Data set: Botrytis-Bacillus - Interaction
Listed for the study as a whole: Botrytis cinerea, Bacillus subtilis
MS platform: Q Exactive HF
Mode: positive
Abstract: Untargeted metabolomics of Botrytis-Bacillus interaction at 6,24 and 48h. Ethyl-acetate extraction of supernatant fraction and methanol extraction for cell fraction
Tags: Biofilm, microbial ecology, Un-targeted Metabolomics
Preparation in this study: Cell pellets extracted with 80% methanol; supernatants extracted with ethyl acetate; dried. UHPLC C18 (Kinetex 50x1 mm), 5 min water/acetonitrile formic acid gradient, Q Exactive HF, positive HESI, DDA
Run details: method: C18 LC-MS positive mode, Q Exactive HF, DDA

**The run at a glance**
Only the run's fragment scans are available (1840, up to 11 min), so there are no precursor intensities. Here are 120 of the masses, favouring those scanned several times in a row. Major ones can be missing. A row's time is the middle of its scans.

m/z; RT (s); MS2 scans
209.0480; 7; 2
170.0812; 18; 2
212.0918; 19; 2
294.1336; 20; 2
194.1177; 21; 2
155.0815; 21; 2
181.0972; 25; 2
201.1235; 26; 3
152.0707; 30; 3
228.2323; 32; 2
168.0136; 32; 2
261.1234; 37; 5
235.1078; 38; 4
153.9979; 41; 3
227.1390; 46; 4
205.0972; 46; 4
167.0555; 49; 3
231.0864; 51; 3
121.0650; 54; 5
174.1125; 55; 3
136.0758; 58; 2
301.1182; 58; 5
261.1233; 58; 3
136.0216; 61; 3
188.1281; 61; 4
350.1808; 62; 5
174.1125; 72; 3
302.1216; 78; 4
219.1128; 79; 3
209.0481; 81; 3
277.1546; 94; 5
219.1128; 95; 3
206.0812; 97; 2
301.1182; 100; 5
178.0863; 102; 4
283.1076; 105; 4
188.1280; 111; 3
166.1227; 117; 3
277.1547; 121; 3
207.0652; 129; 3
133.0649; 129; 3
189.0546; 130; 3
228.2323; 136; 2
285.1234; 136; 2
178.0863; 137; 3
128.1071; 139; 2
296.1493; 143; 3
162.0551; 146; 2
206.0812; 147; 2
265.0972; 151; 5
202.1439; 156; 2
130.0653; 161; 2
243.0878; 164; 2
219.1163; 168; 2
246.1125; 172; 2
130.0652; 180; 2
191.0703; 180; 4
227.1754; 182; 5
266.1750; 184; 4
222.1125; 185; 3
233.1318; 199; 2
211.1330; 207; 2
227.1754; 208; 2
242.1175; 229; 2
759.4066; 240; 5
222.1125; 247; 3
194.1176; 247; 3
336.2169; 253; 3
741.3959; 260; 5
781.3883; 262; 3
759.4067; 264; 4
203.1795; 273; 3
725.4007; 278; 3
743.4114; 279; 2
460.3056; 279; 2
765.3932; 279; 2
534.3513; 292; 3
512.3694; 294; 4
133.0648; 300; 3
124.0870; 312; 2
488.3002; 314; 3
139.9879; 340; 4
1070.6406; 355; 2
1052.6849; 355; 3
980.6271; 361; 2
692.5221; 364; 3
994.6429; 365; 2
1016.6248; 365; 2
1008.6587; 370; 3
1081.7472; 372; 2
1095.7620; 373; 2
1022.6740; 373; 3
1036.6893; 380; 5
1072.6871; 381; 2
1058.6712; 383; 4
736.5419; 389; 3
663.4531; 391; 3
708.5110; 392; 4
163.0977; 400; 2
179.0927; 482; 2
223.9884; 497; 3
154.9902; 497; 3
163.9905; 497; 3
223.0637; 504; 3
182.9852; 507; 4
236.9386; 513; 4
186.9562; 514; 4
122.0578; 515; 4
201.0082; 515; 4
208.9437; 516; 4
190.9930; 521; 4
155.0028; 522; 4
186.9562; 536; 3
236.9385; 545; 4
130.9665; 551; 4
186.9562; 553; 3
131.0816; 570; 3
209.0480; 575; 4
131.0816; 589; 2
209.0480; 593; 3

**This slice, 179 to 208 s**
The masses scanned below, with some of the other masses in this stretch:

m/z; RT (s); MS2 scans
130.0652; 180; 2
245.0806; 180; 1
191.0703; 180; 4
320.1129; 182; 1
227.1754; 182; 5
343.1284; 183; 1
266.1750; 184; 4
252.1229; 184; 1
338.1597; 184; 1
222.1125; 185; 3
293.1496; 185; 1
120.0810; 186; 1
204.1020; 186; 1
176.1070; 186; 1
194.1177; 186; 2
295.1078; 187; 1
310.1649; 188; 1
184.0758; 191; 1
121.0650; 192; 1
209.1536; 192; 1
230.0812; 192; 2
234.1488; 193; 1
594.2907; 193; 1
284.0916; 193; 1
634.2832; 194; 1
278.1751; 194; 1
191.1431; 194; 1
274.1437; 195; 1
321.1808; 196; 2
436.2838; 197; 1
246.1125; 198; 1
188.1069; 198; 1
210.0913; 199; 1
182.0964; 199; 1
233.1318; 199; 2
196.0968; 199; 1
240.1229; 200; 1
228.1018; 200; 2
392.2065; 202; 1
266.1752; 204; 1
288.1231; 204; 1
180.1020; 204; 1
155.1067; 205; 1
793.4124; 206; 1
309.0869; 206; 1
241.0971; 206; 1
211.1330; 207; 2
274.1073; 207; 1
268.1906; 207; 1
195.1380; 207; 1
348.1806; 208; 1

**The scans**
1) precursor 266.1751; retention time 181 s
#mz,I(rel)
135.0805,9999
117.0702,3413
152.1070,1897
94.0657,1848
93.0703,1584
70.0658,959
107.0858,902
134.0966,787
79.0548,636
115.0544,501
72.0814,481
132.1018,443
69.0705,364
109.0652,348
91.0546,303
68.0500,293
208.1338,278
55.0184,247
Assigned ions: 152.1070 C9H14NO+, 135.0805 C9H11O+, 117.0702 C9H9+, 94.0657 C6H8N+, 93.0703 C7H9+, 70.0658 C4H8N+. Composition C15H24NO3+; not identified further.

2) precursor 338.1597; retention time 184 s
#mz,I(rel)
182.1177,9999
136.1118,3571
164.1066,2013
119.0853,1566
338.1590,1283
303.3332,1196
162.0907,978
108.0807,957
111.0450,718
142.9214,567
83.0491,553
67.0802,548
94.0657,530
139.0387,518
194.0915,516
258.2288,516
Assigned product ions: 182.1177 C10H16NO2+, 136.1118 C9H14N+. Composition C17H24NO6+; not identified further.

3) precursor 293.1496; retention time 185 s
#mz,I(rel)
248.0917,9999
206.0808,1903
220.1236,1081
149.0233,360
Assigned product ions: 248.0917 C13H14NO4+, 206.0808 C11H12NO3+. Likely formula C15H20N2O4 ([M+H]+, ion C15H21N2O4+).

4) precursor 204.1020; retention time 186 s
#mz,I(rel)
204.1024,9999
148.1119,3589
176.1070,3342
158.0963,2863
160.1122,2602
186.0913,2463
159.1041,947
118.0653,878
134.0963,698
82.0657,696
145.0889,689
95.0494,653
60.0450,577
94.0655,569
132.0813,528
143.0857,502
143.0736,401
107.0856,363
Peaks explained: 176.1070 C11H14NO+, 148.1119 C10H14N+. Composition C12H14NO2+; not identified further.

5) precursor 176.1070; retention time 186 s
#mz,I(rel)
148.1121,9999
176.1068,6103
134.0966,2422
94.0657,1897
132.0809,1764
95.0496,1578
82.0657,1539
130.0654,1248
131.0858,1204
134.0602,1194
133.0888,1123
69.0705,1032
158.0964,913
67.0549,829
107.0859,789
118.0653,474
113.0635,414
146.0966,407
Composition C11H14NO+; not identified further.

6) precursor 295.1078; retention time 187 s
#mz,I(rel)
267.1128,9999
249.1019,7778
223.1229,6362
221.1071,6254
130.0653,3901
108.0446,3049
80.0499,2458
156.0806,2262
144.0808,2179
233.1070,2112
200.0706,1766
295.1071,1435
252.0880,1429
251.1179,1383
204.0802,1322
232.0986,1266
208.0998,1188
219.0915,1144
Fragment formulas: 267.1128 C16H15N2O2+, 249.1019 C16H13N2O+. Likely formula C17H14N2O3 ([M+H]+, ion C17H15N2O3+).
Chance of each structure for C17H14N2O3 [M+H]+: O=Cc1ccc2n1C(Cc1c[nH]c3ccccc13)C(=O)OC2, p=10%; O=Cc1ccc2n1C(C(=O)O)Cc1c([nH]c3ccccc13)C2 (in silico), p=4%; not listed, p=86%

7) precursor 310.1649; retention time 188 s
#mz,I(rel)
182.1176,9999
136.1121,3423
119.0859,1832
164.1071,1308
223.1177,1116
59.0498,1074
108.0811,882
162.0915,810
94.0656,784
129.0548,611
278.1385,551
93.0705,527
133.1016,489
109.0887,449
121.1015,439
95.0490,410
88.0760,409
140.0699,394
Composition C16H24NO5+; not identified further.

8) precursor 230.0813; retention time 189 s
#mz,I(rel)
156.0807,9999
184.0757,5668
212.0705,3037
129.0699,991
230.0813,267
Assigned product ions: 212.0705 C13H10NO2+, 184.0757 C12H10NO+, 156.0807 C11H10N+, 129.0699 C10H9+. C13H12NO3+ fits the precursor's mass; [M+H]+ of C13H11NO3. Structure not assigned.

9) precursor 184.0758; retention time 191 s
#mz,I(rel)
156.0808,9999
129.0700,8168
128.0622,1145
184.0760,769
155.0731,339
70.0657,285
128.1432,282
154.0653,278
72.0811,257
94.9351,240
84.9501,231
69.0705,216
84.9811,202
Composition C12H10NO+; not identified further.

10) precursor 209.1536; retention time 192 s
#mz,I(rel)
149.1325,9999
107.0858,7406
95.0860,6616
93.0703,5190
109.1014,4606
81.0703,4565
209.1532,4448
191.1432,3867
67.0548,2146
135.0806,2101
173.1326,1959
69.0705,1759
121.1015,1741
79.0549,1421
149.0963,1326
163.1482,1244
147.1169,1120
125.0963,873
Assigned product ions: 149.1325 C11H17+, 107.0858 C8H11+, 95.0860 C7H11+, 93.0703 C7H9+. Composition C13H21O2+; not identified further.

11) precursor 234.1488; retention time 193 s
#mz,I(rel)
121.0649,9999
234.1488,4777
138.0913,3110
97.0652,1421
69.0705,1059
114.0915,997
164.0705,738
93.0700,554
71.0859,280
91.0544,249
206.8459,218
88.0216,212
Composition C14H20NO2+; not identified further. Likely class: Phenols.

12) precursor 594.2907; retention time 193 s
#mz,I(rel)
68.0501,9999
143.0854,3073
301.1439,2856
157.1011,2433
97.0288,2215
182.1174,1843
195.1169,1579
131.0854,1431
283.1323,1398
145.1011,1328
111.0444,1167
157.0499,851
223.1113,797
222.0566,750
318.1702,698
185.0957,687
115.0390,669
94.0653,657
Small ions: 157.1011 C12H13+, 143.0854 C11H11+, 131.0854 C10H11+, 97.0288 C5H5O2+, 68.0501 C4H6N+.

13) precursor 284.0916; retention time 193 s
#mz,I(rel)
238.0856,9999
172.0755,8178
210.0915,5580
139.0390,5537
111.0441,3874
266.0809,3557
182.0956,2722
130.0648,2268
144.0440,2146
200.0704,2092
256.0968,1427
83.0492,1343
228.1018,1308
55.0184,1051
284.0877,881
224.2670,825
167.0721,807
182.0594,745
Assigned ions: 210.0915 C14H12NO+, 172.0755 C11H10NO+, 139.0390 C7H7O3+. Likely formula C16H13NO4 ([M+H]+, ion C16H14NO4+).

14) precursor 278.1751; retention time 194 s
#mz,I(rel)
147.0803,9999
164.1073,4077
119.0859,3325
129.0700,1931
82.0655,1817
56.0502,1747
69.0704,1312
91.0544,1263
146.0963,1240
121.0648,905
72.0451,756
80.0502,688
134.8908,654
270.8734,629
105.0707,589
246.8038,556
Assigned product ions: 164.1073 C10H14NO+, 147.0803 C10H11O+, 119.0859 C9H11+. Composition C16H24NO3+; not identified further.

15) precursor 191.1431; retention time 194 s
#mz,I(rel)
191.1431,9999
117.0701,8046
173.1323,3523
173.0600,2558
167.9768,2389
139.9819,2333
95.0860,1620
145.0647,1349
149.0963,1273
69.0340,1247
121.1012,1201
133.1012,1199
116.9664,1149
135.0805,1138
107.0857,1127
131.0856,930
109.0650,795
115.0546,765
Assigned product ions: 173.1323 C13H17+, 117.0701 C9H9+, 95.0860 C7H11+. Composition C13H19O+; not identified further.
Chance of each structure for C13H18O [M+H]+: Damascenone, CC=CC(=O)C1=C(C)C=CCC1(C)C, p=27%; 4-[(E)-but-2-enylidene]-3,5,5-trimethylcyclohex-2-en-1-one, CC=CC=C1C(C)=CC(=O)CC1(C)C, p=14%; 4,8,8a-trimethyl-1,4a,5,6-tetrahydronaphthalen-2-one, CC1=CC(=O)CC2(C)C(C)=CCCC12, p=4%; not listed, p=55%

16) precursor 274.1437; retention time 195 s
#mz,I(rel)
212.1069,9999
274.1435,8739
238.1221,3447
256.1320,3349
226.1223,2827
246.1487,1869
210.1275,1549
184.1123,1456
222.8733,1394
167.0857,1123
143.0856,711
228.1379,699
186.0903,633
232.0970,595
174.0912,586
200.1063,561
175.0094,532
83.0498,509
Fragments: 246.1487 C15H20NO2+, 226.1223 C15H16NO+, 212.1069 C14H14NO+, 210.1275 C15H16N+. Composition C16H20NO3+; not identified further.

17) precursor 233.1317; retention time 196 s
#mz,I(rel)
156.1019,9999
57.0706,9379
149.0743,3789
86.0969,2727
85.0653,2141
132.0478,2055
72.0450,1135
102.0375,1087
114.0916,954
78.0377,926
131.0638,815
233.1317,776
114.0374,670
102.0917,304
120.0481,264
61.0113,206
Fragment formulas: 156.1019 C8H14NO2+, 149.0743 C5H13N2OS+, 132.0478 C5H10NOS+, 86.0969 C5H12N+, 85.0653 C5H9O+, 57.0706 C4H9+. Likely formula C10H20N2O2S ([M+H]+, ion C10H21N2O2S+). Likely class: Carboxylic acids and derivatives.
Chance of each structure for C10H20N2O2S [M+H]+: CCC(C)C(=O)NCCC(=O)NCCS (in silico), p=15%; not listed, p=85%

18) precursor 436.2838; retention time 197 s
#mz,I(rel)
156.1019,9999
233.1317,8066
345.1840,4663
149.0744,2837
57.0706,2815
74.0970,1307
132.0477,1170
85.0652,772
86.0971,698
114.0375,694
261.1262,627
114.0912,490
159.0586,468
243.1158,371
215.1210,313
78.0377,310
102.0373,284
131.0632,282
Small ions: 156.1019 C8H14NO2+, 86.0971 C5H12N+, 85.0652 C5H9O+, 74.0970 C4H12N+, 57.0706 C4H9+.

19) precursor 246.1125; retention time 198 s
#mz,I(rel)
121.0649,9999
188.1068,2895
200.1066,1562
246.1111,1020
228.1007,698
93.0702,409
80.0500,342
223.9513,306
Peaks explained: 200.1066 C13H14NO+, 188.1068 C12H14NO+, 121.0649 C8H9O+, 93.0702 C7H9+. Composition C14H16NO3+; not identified further.

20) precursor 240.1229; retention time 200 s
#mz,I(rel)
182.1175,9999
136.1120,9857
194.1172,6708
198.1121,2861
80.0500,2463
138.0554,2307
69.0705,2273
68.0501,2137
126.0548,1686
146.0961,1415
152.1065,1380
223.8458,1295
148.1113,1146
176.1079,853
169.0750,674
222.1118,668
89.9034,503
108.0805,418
Fragment formulas: 198.1121 C10H16NO3+, 194.1172 C11H16NO2+, 182.1175 C10H16NO2+, 136.1120 C9H14N+. Likely formula C12H17NO4 ([M+H]+, ion C12H18NO4+).
Chance of each structure for C12H17NO4 [M+H]+: 2-[2-(2-hydroxyacetyl)pyrrol-1-yl]-3-methylpentanoic acid, CCC(C)C(C(=O)O)n1cccc1C(=O)CO, p=12%; not listed, p=88%

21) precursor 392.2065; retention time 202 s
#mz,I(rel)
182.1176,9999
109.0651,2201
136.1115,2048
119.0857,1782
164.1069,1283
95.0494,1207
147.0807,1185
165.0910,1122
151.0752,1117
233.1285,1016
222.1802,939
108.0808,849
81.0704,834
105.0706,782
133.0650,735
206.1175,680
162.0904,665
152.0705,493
Fragments: 182.1176 C10H16NO2+, 164.1069 C10H14NO+, 136.1115 C9H14N+, 119.0857 C9H11+, 109.0651 C7H9O+, 95.0494 C6H7O+. Ion formula probably C21H30NO6+.

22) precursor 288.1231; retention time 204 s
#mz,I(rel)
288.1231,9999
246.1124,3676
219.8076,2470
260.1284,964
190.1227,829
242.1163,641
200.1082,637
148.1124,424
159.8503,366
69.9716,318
Assigned ions: 260.1284 C15H18NO3+, 246.1124 C14H16NO3+. Likely formula C16H17NO4 ([M+H]+, ion C16H18NO4+).

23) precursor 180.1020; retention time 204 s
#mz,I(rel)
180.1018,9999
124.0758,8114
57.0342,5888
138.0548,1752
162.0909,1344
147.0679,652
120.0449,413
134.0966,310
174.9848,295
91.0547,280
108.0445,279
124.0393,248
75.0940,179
Fragments: 138.0548 C7H8NO2+, 124.0758 C7H10NO+, 57.0342 C3H5O+. Likely formula C10H13NO2 ([M+H]+, ion C10H14NO2+).

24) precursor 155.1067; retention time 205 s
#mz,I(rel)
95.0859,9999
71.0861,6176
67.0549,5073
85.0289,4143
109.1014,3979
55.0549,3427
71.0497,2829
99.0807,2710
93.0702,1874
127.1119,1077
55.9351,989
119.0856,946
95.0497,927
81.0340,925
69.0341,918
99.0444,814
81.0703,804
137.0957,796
Assigned ions: 95.0859 C7H11+, 71.0861 C5H11+, 67.0549 C5H7+. Composition C9H15O2+; not identified further.
Chance of each structure: 5-pentyl-3H-furan-2-one, CCCCCC1=CCC(=O)O1 as [M+H]+, p=10%; 4-oxononanoic acid, CCCCCC(=O)CCC(=O)O as [M+H-H2O]+, p=6%; not listed, p=84%

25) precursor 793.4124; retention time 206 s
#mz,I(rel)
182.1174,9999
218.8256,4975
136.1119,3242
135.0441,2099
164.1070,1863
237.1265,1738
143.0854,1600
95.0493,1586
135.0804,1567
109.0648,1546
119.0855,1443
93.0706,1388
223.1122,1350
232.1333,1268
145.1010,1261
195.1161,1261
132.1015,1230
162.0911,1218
Small ions: 164.1070 C10H14NO+, 143.0854 C11H11+, 136.1119 C9H14N+, 135.0804 C9H11O+, 95.0493 C6H7O+.

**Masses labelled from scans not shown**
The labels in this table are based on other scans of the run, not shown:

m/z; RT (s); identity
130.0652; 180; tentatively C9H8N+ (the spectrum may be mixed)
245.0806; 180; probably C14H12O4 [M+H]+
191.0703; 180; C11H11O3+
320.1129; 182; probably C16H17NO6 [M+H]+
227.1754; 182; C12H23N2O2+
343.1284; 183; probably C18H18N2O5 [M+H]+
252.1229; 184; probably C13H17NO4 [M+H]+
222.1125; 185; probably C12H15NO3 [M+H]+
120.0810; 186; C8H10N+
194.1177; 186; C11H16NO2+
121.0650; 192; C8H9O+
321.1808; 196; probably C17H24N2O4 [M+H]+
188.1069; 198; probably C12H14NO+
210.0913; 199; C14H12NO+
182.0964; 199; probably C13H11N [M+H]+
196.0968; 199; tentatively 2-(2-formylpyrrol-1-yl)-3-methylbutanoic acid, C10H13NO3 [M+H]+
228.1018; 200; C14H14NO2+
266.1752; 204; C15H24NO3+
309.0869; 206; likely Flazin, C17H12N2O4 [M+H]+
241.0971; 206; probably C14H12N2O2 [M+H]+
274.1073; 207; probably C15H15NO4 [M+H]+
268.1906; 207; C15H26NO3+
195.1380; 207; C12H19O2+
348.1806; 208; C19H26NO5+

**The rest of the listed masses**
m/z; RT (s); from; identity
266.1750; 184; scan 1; C15H24NO3+
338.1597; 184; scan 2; C17H24NO6+
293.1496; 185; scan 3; probably C15H20N2O4 [M+H]+
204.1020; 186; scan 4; C12H14NO2+
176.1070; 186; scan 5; C11H14NO+
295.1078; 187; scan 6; probably C17H14N2O3 [M+H]+
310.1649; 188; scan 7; C16H24NO5+
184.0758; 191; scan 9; C12H10NO+
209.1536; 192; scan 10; C13H21O2+
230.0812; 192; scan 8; probably C13H11NO3 [M+H]+
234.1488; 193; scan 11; C14H20NO2+
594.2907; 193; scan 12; not assigned
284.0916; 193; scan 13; probably C16H13NO4 [M+H]+
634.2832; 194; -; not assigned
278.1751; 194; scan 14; C16H24NO3+
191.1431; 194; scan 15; C13H19O+
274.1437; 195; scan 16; C16H20NO3+
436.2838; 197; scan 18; not assigned
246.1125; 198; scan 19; C14H16NO3+
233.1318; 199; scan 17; probably C10H20N2O2S [M+H]+
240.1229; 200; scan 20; probably C12H17NO4 [M+H]+
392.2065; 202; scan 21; tentatively C21H30NO6+
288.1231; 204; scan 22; probably C16H17NO4 [M+H]+
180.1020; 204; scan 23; probably C10H13NO2 [M+H]+
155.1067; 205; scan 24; C9H15O2+
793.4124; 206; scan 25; not assigned
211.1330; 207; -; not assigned